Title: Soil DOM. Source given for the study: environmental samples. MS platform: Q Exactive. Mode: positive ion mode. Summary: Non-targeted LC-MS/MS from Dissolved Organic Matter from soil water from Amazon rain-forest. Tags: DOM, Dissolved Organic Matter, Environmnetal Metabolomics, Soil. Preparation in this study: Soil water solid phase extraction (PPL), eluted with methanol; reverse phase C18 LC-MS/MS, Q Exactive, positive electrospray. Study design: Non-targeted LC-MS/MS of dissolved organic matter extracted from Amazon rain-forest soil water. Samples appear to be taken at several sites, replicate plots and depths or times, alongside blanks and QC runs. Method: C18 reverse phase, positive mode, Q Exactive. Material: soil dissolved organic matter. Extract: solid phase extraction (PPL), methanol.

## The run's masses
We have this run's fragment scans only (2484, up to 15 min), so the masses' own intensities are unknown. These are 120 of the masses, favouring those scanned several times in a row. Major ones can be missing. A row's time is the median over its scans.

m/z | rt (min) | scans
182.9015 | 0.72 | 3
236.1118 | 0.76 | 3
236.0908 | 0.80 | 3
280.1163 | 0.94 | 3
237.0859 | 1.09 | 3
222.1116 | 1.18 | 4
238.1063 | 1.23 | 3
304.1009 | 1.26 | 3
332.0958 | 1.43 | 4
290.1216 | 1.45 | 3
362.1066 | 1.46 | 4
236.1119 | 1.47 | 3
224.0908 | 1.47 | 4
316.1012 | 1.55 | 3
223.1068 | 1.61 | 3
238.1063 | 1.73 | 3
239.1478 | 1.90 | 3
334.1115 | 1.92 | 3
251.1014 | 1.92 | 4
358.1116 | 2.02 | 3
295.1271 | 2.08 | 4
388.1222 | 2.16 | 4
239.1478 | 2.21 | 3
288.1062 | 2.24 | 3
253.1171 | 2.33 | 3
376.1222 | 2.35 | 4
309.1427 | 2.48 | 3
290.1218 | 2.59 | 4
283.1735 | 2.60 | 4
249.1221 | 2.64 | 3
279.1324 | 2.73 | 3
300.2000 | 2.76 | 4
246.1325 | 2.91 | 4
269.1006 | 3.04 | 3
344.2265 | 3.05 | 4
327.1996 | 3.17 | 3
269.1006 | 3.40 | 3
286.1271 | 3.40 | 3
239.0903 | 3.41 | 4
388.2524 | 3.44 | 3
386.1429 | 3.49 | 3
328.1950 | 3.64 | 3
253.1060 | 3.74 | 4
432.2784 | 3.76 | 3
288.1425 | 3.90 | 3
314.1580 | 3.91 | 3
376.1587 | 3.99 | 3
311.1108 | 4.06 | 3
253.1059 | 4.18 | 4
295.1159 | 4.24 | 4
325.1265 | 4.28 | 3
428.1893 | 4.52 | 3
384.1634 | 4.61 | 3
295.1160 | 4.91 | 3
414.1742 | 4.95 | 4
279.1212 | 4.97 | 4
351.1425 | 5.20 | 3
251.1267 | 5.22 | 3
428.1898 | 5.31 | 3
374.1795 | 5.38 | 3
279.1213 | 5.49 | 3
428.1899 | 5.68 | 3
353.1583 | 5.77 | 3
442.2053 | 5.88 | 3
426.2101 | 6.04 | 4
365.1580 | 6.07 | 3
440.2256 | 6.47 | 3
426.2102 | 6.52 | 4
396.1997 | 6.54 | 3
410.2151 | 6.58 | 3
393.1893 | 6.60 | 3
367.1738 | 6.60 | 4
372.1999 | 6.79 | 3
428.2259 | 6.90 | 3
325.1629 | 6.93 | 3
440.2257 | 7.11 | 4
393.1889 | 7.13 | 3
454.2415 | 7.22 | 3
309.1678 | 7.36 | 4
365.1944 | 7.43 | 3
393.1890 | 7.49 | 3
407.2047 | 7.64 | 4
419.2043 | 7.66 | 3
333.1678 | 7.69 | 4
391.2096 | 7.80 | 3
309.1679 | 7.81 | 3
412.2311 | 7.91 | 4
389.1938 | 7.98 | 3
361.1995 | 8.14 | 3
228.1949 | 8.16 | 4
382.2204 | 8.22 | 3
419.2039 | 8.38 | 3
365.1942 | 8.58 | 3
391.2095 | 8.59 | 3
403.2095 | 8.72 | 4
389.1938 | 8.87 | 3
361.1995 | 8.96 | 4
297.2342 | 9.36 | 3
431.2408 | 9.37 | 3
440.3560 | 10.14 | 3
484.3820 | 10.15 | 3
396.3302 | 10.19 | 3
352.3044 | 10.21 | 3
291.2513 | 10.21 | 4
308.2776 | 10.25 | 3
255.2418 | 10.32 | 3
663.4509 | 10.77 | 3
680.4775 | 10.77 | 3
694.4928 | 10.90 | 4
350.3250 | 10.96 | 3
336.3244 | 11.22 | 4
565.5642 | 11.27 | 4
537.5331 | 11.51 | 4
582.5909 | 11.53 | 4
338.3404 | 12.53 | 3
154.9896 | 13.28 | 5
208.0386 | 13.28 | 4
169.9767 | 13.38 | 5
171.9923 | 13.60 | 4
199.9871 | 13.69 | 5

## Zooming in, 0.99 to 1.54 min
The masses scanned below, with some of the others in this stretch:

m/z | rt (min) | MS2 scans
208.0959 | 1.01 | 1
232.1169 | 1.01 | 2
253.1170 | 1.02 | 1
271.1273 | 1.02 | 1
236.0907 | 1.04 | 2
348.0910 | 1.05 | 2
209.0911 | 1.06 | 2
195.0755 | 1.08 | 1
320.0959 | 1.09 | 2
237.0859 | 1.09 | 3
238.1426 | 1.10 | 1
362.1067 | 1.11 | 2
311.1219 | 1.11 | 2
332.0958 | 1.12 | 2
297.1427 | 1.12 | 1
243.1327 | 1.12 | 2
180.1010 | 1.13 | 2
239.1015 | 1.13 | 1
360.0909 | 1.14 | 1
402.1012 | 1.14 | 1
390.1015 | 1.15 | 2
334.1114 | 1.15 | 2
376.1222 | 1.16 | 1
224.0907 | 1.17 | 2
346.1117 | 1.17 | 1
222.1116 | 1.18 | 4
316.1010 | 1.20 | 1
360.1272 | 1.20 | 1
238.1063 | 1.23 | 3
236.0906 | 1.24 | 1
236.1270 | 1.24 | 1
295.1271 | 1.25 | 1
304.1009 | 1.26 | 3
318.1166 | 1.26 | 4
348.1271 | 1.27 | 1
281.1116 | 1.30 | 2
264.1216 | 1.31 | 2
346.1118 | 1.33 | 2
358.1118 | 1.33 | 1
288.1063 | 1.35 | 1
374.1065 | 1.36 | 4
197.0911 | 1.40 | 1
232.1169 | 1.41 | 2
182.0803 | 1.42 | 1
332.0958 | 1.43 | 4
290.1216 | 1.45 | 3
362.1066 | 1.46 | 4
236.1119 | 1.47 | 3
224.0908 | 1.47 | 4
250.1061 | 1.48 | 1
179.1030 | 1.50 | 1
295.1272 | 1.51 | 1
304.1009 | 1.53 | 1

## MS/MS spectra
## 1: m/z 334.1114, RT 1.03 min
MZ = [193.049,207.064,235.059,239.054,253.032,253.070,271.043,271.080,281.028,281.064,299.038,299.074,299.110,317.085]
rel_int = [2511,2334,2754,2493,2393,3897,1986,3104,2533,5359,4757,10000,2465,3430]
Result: C13H20NO9+; most likely C13H16O9 as [M+NH4]+. No structure assigned.
Fragment ions:
- m/z 193.049 C10H9O4+
- m/z 207.064 C11H11O4+
- m/z 235.059 C12H11O5+
- m/z 239.054 C11H11O6+
- m/z 253.070 C12H13O6+
- m/z 271.043 C11H11O8+
- m/z 271.080 C12H15O7+ (loss of CH5NO2)
- m/z 281.064 C13H13O7+ (loss of 2 H2O + NH3)
- m/z 299.074 C13H15O8+ (loss of H2O + NH3)
- m/z 317.085 C13H17O9+ (loss of NH3)

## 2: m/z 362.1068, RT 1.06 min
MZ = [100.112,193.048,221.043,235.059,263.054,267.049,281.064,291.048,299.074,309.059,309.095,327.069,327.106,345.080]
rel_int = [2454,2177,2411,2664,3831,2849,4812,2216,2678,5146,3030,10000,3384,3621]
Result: Ion formula C14H20NO10+; adduct and structure open.
Fragment ions:
- m/z 193.048 C10H9O4+ (loss of C4H11NO6)
- m/z 221.043 C11H9O5+
- m/z 235.059 C12H11O5+
- m/z 263.054 C13H11O6+
- m/z 267.049 C12H11O7+
- m/z 281.064 C13H13O7+
- m/z 299.074 C13H15O8+ (loss of CH5NO2)
- m/z 309.059 C14H13O8+ (loss of 2 H2O + NH3)
- m/z 327.069 C14H15O9+ (loss of H2O + NH3)
- m/z 345.080 C14H17O10+ (loss of NH3)

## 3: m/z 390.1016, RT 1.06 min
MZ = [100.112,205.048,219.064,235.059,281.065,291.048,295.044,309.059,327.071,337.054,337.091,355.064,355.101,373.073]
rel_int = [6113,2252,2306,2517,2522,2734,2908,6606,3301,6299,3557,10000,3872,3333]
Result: Ion formula C15H20NO11+; adduct and structure open.
Fragment ions:
- m/z 205.048 C11H9O4+ (loss of C4H11NO7)
- m/z 219.064 C12H11O4+ (loss of C3H9NO7)
- m/z 235.059 C12H11O5+ (loss of C3H9NO6)
- m/z 281.065 C13H13O7+ (loss of C2H7NO4)
- m/z 291.048 C14H11O7+
- m/z 295.044 C13H11O8+
- m/z 309.059 C14H13O8+
- m/z 327.071 C14H15O9+ (loss of CH5NO2)
- m/z 337.054 C15H13O9+ (loss of 2 H2O + NH3)
- m/z 355.064 C15H15O10+ (loss of H2O + NH3)

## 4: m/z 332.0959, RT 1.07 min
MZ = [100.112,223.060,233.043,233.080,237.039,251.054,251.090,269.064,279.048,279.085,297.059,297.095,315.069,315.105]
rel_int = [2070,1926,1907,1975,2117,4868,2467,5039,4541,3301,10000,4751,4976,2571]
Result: Ion formula C13H18NO9+; adduct and structure open.
Fragment ions:
- m/z 223.060 C11H11O5+ (loss of C2H7NO4)
- m/z 233.043 C12H9O5+
- m/z 237.039 C11H9O6+
- m/z 251.054 C12H11O6+
- m/z 269.064 C12H13O7+ (loss of CH5NO2)
- m/z 279.048 C13H11O7+ (loss of 2 H2O + NH3)
- m/z 297.059 C13H13O8+ (loss of H2O + NH3)

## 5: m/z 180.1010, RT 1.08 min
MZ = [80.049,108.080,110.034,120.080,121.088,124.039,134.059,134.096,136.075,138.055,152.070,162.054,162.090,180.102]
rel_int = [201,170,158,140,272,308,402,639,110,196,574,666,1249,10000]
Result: C10H14NO2+; most likely C10H13NO2 as [M+H]+. No structure assigned.
Fragment ions:
- m/z 80.049 C5H6N+ (loss of C5H8O2)
- m/z 108.080 C7H10N+ (loss of C3H4O2)
- m/z 120.080 C8H10N+ (loss of C2H4O2)
- m/z 121.088 C8H11N+•
- m/z 124.039 C6H6NO2+ (loss of C4H8)
- m/z 134.059 C8H8NO+ (loss of C2H6O)
- m/z 134.096 C9H12N+ (loss of CH2O2)
- m/z 136.075 C8H10NO+ (loss of C2H4O)
- m/z 152.070 C8H10NO2+ (loss of C2H4)
- m/z 162.090 C10H12NO+ (loss of H2O)
- m/z 180.102 C10H14NO2+ (precursor)
Structure candidates for C10H13NO2 [M+H]+, most likely first:
- fusaric acid, CCCCc1ccc(C(=O)O)nc1: 8%
- 3-(5-ethyl-2-pyridinyl)propanoic acid, CCc1ccc(CCC(=O)O)nc1: 4%
- none of these: 88%

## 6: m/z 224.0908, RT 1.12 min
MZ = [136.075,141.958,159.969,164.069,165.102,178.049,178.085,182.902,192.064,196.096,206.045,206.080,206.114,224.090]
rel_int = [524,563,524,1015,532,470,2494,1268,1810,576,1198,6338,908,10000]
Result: C11H14NO4+; most likely C11H13NO4 as [M+H]+. No structure assigned.
Fragment ions:
- m/z 136.075 C8H10NO+ (loss of C3H4O3)
- m/z 164.069 C9H10NO2+ (loss of C2H4O2)
- m/z 178.049 C9H8NO3+ (loss of C2H6O)
- m/z 178.085 C10H12NO2+ (loss of CH2O2)
- m/z 192.064 C10H10NO3+ (loss of CH4O)
- m/z 196.096 C10H14NO3+ (loss of CO)
- m/z 206.080 C11H12NO3+ (loss of H2O)
- m/z 224.090 C11H14NO4+ (precursor)

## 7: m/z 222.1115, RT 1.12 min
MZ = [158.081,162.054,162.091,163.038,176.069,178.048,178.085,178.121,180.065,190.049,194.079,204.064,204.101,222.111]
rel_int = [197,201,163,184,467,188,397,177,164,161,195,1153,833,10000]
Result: Ion formula C12H16NO3+; adduct and structure open.
Fragment ions:
- m/z 158.081 C7H12NO3+ (loss of C5H4)
- m/z 162.054 C9H8NO2+ (loss of C3H8O)
- m/z 162.091 C10H12NO+ (loss of C2H4O2)
- m/z 163.038 C9H7O3+ (loss of C3H9N)
- m/z 176.069 C10H10NO2+ (loss of C2H6O)
- m/z 178.048 C9H8NO3+ (loss of C3H8)
- m/z 178.085 C10H12NO2+ (loss of C2H4O)
- m/z 180.065 C9H10NO3+ (loss of C3H6)
- m/z 204.101 C12H14NO2+ (loss of H2O)
- m/z 222.111 C12H16NO3+ (precursor)

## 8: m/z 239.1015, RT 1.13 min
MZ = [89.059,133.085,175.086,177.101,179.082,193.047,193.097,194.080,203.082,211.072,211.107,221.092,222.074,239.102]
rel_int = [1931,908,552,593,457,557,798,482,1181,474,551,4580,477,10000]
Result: Ion formula C11H15N2O4+; adduct and structure open.
Fragment ions:
- m/z 89.059 C4H9O2+ (loss of C7H6N2O2)
- m/z 175.086 C10H11N2O+ (loss of CH2O2 + H2O)
- m/z 177.101 C10H13N2O+ (loss of CH2O3)
- m/z 193.097 C10H13N2O2+ (loss of CH2O2)
- m/z 194.080 C10H12NO3+ (loss of CH3NO)
- m/z 203.082 C11H11N2O2+ (loss of 2 H2O)
- m/z 211.107 C10H15N2O3+ (loss of CO)
- m/z 221.092 C11H13N2O3+ (loss of H2O)
- m/z 239.102 C11H15N2O4+ (precursor)

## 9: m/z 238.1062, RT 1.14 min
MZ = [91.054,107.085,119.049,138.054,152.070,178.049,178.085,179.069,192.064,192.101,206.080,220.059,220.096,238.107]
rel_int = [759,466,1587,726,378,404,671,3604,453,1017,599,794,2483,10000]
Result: C12H16NO4+; most likely C12H15NO4 as [M+H]+. No structure assigned.
Fragment ions:
- m/z 91.054 C7H7+ (loss of C5H9NO4)
- m/z 107.085 C8H11+ (loss of C4H5NO4)
- m/z 119.049 C8H7O+ (loss of C4H9NO3)
- m/z 138.054 C7H8NO2+ (loss of C5H8O2)
- m/z 152.070 C8H10NO2+ (loss of C4H6O2)
- m/z 178.049 C9H8NO3+ (loss of C3H8O)
- m/z 178.085 C10H12NO2+ (loss of C2H4O2)
- m/z 179.069 C10H11O3+ (loss of C2H5NO)
- m/z 192.064 C10H10NO3+ (loss of C2H6O)
- m/z 192.101 C11H14NO2+ (loss of CH2O2)
- m/z 206.080 C11H12NO3+ (loss of CH4O)
- m/z 220.096 C12H14NO3+ (loss of H2O)
- m/z 238.107 C12H16NO4+ (precursor)

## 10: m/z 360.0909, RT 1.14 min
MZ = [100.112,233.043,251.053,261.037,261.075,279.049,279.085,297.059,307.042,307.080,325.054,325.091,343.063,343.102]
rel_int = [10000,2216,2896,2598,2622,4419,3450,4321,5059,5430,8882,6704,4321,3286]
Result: Ion formula C14H18NO10+; adduct and structure open.
Fragment ions:
- m/z 233.043 C12H9O5+
- m/z 261.037 C13H9O6+
- m/z 279.049 C13H11O7+
- m/z 297.059 C13H13O8+ (loss of CH5NO2)
- m/z 325.054 C14H13O9+ (loss of H2O + NH3)
- m/z 343.063 C14H15O10+ (loss of NH3)

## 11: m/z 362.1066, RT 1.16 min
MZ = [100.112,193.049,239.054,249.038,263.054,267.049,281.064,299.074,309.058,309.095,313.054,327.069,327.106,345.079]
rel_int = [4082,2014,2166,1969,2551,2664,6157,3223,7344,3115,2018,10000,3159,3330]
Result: Ion formula C14H20NO10+; adduct and structure open.
Fragment ions:
- m/z 193.049 C10H9O4+ (loss of C4H11NO6)
- m/z 239.054 C11H11O6+ (loss of C3H9NO4)
- m/z 249.038 C12H9O6+
- m/z 263.054 C13H11O6+
- m/z 267.049 C12H11O7+
- m/z 281.064 C13H13O7+
- m/z 299.074 C13H15O8+ (loss of CH5NO2)
- m/z 309.058 C14H13O8+ (loss of 2 H2O + NH3)
- m/z 313.054 C13H13O9+
- m/z 327.069 C14H15O9+ (loss of H2O + NH3)
- m/z 345.079 C14H17O10+ (loss of NH3)

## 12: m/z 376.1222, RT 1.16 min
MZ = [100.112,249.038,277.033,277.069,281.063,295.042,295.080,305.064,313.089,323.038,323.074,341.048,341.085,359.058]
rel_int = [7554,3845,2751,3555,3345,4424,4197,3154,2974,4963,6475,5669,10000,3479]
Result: Ion formula C15H22NO10+; adduct and structure open.
Fragment ions:
- m/z 249.038 C12H9O6+
- m/z 277.033 C13H9O7+
- m/z 277.069 C14H13O6+
- m/z 295.080 C14H15O7+
- m/z 305.064 C15H13O7+
- m/z 323.074 C15H15O8+ (loss of 2 H2O + NH3)
- m/z 341.085 C15H17O9+ (loss of H2O + NH3)

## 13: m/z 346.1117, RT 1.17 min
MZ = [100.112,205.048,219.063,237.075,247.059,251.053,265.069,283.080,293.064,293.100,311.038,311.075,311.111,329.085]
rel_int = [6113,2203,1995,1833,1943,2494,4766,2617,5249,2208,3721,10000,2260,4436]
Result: Ion formula C14H20NO9+; adduct and structure open.
Fragment ions:
- m/z 205.048 C11H9O4+
- m/z 237.075 C12H13O5+ (loss of C2H7NO4)
- m/z 247.059 C13H11O5+
- m/z 265.069 C13H13O6+
- m/z 283.080 C13H15O7+ (loss of CH5NO2)
- m/z 293.064 C14H13O7+ (loss of 2 H2O + NH3)
- m/z 311.075 C14H15O8+ (loss of H2O + NH3)
- m/z 329.085 C14H17O9+ (loss of NH3)

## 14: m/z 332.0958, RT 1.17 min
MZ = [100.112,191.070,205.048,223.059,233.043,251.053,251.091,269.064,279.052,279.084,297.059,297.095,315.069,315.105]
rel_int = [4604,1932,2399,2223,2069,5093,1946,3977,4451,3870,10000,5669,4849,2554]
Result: Ion formula C13H18NO9+; adduct and structure open.
Fragment ions:
- m/z 191.070 C11H11O3+ (loss of C2H7NO6)
- m/z 205.048 C11H9O4+
- m/z 223.059 C11H11O5+ (loss of C2H7NO4)
- m/z 233.043 C12H9O5+
- m/z 251.053 C12H11O6+
- m/z 269.064 C12H13O7+ (loss of CH5NO2)
- m/z 297.059 C13H13O8+ (loss of H2O + NH3)
- m/z 315.069 C13H15O9+ (loss of NH3)

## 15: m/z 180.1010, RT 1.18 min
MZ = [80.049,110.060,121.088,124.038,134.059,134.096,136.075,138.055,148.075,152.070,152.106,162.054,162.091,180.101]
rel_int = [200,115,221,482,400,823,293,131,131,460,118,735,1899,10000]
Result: C10H14NO2+; most likely C10H13NO2 as [M+H]+. No structure assigned.
Fragment ions:
- m/z 80.049 C5H6N+ (loss of C5H8O2)
- m/z 110.060 C6H8NO+ (loss of C4H6O)
- m/z 121.088 C8H11N+•
- m/z 124.038 C6H6NO2+ (loss of C4H8)
- m/z 134.059 C8H8NO+ (loss of C2H6O)
- m/z 134.096 C9H12N+ (loss of CH2O2)
- m/z 136.075 C8H10NO+ (loss of C2H4O)
- m/z 138.055 C7H8NO2+ (loss of C3H6)
- m/z 148.075 C9H10NO+ (loss of CH4O)
- m/z 152.070 C8H10NO2+ (loss of C2H4)
- m/z 152.106 C9H14NO+ (loss of CO)
- m/z 162.091 C10H12NO+ (loss of H2O)
- m/z 180.101 C10H14NO2+ (precursor)
Structure candidates for C10H13NO2 [M+H]+, most likely first:
- fusaric acid, CCCCc1ccc(C(=O)O)nc1: 8%
- 3-(5-ethyl-2-pyridinyl)propanoic acid, CCc1ccc(CCC(=O)O)nc1: 4%
- none of these: 88%

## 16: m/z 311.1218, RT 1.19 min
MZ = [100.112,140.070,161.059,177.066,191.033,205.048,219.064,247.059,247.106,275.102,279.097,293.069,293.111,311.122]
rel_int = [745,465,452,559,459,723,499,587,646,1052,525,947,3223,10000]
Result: Tentative composition C14H19N2O6+.
Fragment ions:
- m/z 100.112 C6H14N+
- m/z 140.070 C7H10NO2+ (loss of C7H9NO4)
- m/z 161.059 C10H9O2+ (loss of C4H10N2O4)
- m/z 177.066 C9H9N2O2+ (loss of C5H10O4)
- m/z 191.033 C10H7O4+ (loss of C4H12N2O2)
- m/z 205.048 C11H9O4+ (loss of C3H10N2O2)
- m/z 219.064 C12H11O4+ (loss of C2H8N2O2)
- m/z 247.059 C13H11O5+
- m/z 275.102 C14H15N2O4+ (loss of 2 H2O)
- m/z 279.097 C13H15N2O5+ (loss of CH4O)
- m/z 293.111 C14H17N2O5+ (loss of H2O)
- m/z 311.122 C14H19N2O6+ (precursor)

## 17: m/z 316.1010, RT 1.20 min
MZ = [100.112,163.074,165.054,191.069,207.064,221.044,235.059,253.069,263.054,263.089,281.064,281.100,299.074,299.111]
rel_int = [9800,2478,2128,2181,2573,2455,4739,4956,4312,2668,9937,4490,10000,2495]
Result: Ion formula C13H18NO8+; adduct and structure open.
Fragment ions:
- m/z 163.074 C10H11O2+ (loss of C3H7NO6)
- m/z 165.054 C9H9O3+ (loss of C4H9NO5)
- m/z 191.069 C11H11O3+ (loss of C2H7NO5)
- m/z 207.064 C11H11O4+ (loss of C2H7NO4)
- m/z 221.044 C11H9O5+
- m/z 235.059 C12H11O5+
- m/z 263.054 C13H11O6+ (loss of 2 H2O + NH3)
- m/z 281.064 C13H13O7+ (loss of H2O + NH3)
- m/z 299.074 C13H15O8+ (loss of NH3)

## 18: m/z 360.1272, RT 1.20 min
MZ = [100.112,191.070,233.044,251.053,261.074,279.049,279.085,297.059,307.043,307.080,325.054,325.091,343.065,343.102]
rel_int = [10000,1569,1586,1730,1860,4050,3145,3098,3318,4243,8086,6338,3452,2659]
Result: Ion formula C15H22NO9+; adduct and structure open.
Fragment ions:
- m/z 191.070 C11H11O3+ (loss of C4H11NO6)
- m/z 233.044 C12H9O5+
- m/z 251.053 C12H11O6+
- m/z 279.049 C13H11O7+
- m/z 279.085 C14H15O6+
- m/z 297.059 C13H13O8+
- m/z 307.080 C15H15O7+ (loss of 2 H2O + NH3)
- m/z 325.091 C15H17O8+ (loss of H2O + NH3)
- m/z 343.102 C15H19O9+ (loss of NH3)

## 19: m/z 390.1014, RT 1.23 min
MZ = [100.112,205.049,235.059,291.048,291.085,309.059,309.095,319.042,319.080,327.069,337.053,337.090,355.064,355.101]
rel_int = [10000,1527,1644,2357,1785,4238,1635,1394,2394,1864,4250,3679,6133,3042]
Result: Ion formula C15H20NO11+; adduct and structure open. A better scan would help confirm this.
Fragment ions:
- m/z 205.049 C11H9O4+ (loss of C4H11NO7)
- m/z 235.059 C12H11O5+ (loss of C3H9NO6)
- m/z 291.048 C14H11O7+
- m/z 309.059 C14H13O8+
- m/z 327.069 C14H15O9+ (loss of CH5NO2)
- m/z 337.053 C15H13O9+ (loss of 2 H2O + NH3)
- m/z 355.064 C15H15O10+ (loss of H2O + NH3)

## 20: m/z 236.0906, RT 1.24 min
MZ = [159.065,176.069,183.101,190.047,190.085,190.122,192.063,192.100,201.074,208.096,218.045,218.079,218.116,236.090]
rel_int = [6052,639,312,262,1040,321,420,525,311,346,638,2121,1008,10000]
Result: Ion formula C12H14NO4+; adduct and structure open.
Fragment ions:
- m/z 159.065 C7H11O4+ (loss of C5H3N)
- m/z 176.069 C10H10NO2+ (loss of C2H4O2)
- m/z 190.085 C11H12NO2+ (loss of CH2O2)
- m/z 192.100 C11H14NO2+ (loss of CO2)
- m/z 208.096 C11H14NO3+ (loss of CO)
- m/z 218.079 C12H12NO3+ (loss of H2O)
- m/z 236.090 C12H14NO4+ (precursor)

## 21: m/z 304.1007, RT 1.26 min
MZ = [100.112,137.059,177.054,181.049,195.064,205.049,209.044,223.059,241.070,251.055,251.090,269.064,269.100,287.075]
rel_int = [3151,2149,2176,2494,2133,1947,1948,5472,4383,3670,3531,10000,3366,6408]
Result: Mass differences fit NH3 to 287.075, H2O + NH3 to 269.064. Candidate ion formulas, none certain: C12H18NO8+, score 0.76. If C12H18NO8+: assigned ions: 287.075 C12H15O8+, 269.064 C12H13O7+, 251.055 C12H11O6+, 241.070 C11H13O6+, 223.059 C11H11O5+, 209.044 C10H9O5+, 205.049 C11H9O4+, 195.064 C10H11O4+, 181.049 C9H9O4+, 177.054 C10H9O3+, 137.059 C8H9O2+.

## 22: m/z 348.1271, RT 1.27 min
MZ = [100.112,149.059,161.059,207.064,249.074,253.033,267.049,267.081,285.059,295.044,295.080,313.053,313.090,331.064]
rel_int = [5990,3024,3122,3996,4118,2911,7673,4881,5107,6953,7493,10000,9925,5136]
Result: Tentative composition C15H18N5O5+.

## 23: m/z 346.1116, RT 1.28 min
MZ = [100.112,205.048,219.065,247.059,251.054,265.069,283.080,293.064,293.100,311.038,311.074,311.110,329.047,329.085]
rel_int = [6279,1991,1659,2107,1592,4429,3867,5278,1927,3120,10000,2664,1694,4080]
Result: Ion formula C14H20NO9+; adduct and structure open.
Fragment ions:
- m/z 205.048 C11H9O4+
- m/z 219.065 C12H11O4+
- m/z 247.059 C13H11O5+
- m/z 251.054 C12H11O6+
- m/z 265.069 C13H13O6+
- m/z 283.080 C13H15O7+ (loss of CH5NO2)
- m/z 293.064 C14H13O7+ (loss of 2 H2O + NH3)
- m/z 311.074 C14H15O8+ (loss of H2O + NH3)
- m/z 329.085 C14H17O9+ (loss of NH3)

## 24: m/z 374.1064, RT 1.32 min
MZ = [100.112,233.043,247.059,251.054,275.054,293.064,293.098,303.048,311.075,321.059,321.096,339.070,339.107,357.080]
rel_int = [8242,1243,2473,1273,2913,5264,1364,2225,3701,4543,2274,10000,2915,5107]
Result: Ion formula C15H20NO10+; adduct and structure open.
Fragment ions:
- m/z 233.043 C12H9O5+
- m/z 247.059 C13H11O5+
- m/z 251.054 C12H11O6+ (loss of C3H9NO4)
- m/z 275.054 C14H11O6+
- m/z 293.064 C14H13O7+
- m/z 303.048 C15H11O7+
- m/z 311.075 C14H15O8+ (loss of CH5NO2)
- m/z 321.059 C15H13O8+ (loss of 2 H2O + NH3)
- m/z 339.070 C15H15O9+ (loss of H2O + NH3)
- m/z 357.080 C15H17O10+ (loss of NH3)

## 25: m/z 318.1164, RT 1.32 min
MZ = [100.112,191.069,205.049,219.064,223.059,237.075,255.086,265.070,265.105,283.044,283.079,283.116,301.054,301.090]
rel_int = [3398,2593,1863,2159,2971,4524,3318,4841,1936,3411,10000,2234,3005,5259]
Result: Ion formula C13H20NO8+; adduct and structure open.
Fragment ions:
- m/z 191.069 C11H11O3+
- m/z 205.049 C11H9O4+
- m/z 219.064 C12H11O4+
- m/z 223.059 C11H11O5+
- m/z 237.075 C12H13O5+
- m/z 255.086 C12H15O6+ (loss of CH5NO2)
- m/z 265.070 C13H13O6+ (loss of 2 H2O + NH3)
- m/z 283.079 C13H15O7+ (loss of H2O + NH3)
- m/z 301.090 C13H17O8+ (loss of NH3)

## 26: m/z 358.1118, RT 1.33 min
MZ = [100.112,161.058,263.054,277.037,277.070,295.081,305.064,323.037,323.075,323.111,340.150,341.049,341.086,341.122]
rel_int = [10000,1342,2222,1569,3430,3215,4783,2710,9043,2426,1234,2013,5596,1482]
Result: Ion formula C15H20NO9+; adduct and structure open.
Fragment ions:
- m/z 161.058 C10H9O2+ (loss of C5H11NO7)
- m/z 263.054 C13H11O6+
- m/z 277.070 C14H13O6+
- m/z 305.064 C15H13O7+ (loss of 2 H2O + NH3)
- m/z 323.075 C15H15O8+ (loss of H2O + NH3)
- m/z 341.086 C15H17O9+ (loss of NH3)

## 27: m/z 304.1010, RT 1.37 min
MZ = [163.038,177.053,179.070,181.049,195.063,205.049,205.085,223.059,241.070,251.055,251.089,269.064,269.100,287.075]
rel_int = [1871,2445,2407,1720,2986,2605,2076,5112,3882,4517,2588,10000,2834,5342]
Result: The ion is best explained as C12H18NO8+.
Fragment ions:
- m/z 163.038 C9H7O3+
- m/z 177.053 C10H9O3+
- m/z 179.070 C10H11O3+ (loss of C2H7NO5)
- m/z 181.049 C9H9O4+ (loss of C3H9NO4)
- m/z 195.063 C10H11O4+ (loss of C2H7NO4)
- m/z 205.049 C11H9O4+
- m/z 223.059 C11H11O5+
- m/z 241.070 C11H13O6+ (loss of CH5NO2)
- m/z 251.055 C12H11O6+ (loss of 2 H2O + NH3)
- m/z 269.064 C12H13O7+ (loss of H2O + NH3)
- m/z 287.075 C12H15O8+ (loss of NH3)

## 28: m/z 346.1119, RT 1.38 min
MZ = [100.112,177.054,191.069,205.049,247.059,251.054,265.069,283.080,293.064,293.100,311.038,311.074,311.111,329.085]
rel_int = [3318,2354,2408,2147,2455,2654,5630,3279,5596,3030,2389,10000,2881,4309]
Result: Ion formula C14H20NO9+; adduct and structure open.
Fragment ions:
- m/z 177.054 C10H9O3+ (loss of C4H11NO6)
- m/z 191.069 C11H11O3+ (loss of C3H9NO6)
- m/z 205.049 C11H9O4+
- m/z 247.059 C13H11O5+
- m/z 251.054 C12H11O6+
- m/z 265.069 C13H13O6+
- m/z 283.080 C13H15O7+ (loss of CH5NO2)
- m/z 293.064 C14H13O7+ (loss of 2 H2O + NH3)
- m/z 311.074 C14H15O8+ (loss of H2O + NH3)
- m/z 329.085 C14H17O9+ (loss of NH3)

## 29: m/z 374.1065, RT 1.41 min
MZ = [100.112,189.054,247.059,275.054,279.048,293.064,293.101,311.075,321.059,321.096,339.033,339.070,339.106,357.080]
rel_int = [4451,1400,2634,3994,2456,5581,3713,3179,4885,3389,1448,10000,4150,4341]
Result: Ion formula C15H20NO10+; adduct and structure open.
Fragment ions:
- m/z 189.054 C11H9O3+ (loss of C4H11NO7)
- m/z 247.059 C13H11O5+
- m/z 275.054 C14H11O6+
- m/z 279.048 C13H11O7+
- m/z 293.064 C14H13O7+
- m/z 311.075 C14H15O8+ (loss of CH5NO2)
- m/z 321.059 C15H13O8+ (loss of 2 H2O + NH3)
- m/z 339.070 C15H15O9+ (loss of H2O + NH3)
- m/z 357.080 C15H17O10+ (loss of NH3)

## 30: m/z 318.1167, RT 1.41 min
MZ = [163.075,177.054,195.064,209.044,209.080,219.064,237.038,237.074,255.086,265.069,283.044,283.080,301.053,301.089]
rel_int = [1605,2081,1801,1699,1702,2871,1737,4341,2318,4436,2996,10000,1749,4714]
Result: C13H20NO8+; most likely C13H16O8 as [M+NH4]+. No structure assigned.
Fragment ions:
- m/z 163.075 C10H11O2+ (loss of C3H9NO6)
- m/z 177.054 C10H9O3+
- m/z 195.064 C10H11O4+ (loss of C3H9NO4)
- m/z 209.044 C10H9O5+
- m/z 209.080 C11H13O4+ (loss of C2H7NO4)
- m/z 219.064 C12H11O4+
- m/z 237.038 C11H9O6+
- m/z 237.074 C12H13O5+
- m/z 255.086 C12H15O6+ (loss of CH5NO2)
- m/z 265.069 C13H13O6+ (loss of 2 H2O + NH3)
- m/z 283.080 C13H15O7+ (loss of H2O + NH3)

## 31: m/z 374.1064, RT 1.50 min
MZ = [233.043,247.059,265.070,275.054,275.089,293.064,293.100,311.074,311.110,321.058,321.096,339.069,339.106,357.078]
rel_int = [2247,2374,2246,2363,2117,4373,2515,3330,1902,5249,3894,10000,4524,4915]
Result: C15H20NO10+; most likely C15H16O10 as [M+NH4]+. No structure assigned.
Fragment ions:
- m/z 233.043 C12H9O5+
- m/z 247.059 C13H11O5+
- m/z 265.070 C13H13O6+ (loss of C2H7NO4)
- m/z 275.054 C14H11O6+
- m/z 293.064 C14H13O7+
- m/z 311.074 C14H15O8+ (loss of CH5NO2)
- m/z 339.069 C15H15O9+ (loss of H2O + NH3)

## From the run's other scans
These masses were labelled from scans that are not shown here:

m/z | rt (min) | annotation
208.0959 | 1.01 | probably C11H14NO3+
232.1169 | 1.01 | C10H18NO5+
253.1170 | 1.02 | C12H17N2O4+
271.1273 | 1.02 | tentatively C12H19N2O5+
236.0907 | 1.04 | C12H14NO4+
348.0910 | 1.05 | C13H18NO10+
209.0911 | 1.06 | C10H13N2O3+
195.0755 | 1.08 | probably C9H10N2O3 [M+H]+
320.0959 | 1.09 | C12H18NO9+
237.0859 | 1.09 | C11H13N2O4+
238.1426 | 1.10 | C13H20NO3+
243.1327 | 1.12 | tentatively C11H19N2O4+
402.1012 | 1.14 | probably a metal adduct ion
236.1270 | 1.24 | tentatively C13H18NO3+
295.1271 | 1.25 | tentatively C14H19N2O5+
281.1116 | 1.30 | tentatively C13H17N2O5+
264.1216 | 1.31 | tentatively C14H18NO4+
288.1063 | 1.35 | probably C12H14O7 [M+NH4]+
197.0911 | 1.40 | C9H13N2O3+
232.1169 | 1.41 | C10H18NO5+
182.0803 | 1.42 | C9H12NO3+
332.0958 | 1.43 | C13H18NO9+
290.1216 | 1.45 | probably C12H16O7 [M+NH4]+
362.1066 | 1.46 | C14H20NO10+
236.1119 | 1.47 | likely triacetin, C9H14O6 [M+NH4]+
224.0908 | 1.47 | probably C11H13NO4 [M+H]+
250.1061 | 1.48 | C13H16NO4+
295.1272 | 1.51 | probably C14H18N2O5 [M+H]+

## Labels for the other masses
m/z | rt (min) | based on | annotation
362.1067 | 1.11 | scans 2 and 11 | C14H20NO10+
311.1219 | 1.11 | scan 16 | tentatively C14H19N2O6+
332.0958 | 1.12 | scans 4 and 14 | C13H18NO9+
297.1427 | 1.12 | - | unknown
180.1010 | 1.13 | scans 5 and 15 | probably C10H13NO2 [M+H]+
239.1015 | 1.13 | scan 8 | C11H15N2O4+
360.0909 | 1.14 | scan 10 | C14H18NO10+
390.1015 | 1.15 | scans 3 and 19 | C15H20NO11+
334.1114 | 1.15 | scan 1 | probably C13H16O9 [M+NH4]+
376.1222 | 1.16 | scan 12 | C15H22NO10+
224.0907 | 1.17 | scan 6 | probably C11H13NO4 [M+H]+
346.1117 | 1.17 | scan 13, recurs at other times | C14H20NO9+ (perhaps background, or a peak's tail)
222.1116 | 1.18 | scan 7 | C12H16NO3+
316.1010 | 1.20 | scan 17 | C13H18NO8+
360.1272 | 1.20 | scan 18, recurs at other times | C15H22NO9+ (perhaps background, or a peak's tail)
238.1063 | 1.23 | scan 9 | probably C12H15NO4 [M+H]+
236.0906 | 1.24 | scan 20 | C12H14NO4+
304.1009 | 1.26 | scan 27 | C12H18NO8+
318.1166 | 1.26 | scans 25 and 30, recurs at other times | probably C13H16O8 [M+NH4]+ (perhaps background, or a peak's tail)
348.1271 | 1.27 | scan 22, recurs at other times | tentatively C15H18N5O5+ (perhaps background, or a peak's tail)
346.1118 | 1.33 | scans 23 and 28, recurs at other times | C14H20NO9+ (perhaps background, or a peak's tail)
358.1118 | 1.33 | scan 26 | C15H20NO9+
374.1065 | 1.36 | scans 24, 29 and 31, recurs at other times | probably C15H16O10 [M+NH4]+ (perhaps background, or a peak's tail)
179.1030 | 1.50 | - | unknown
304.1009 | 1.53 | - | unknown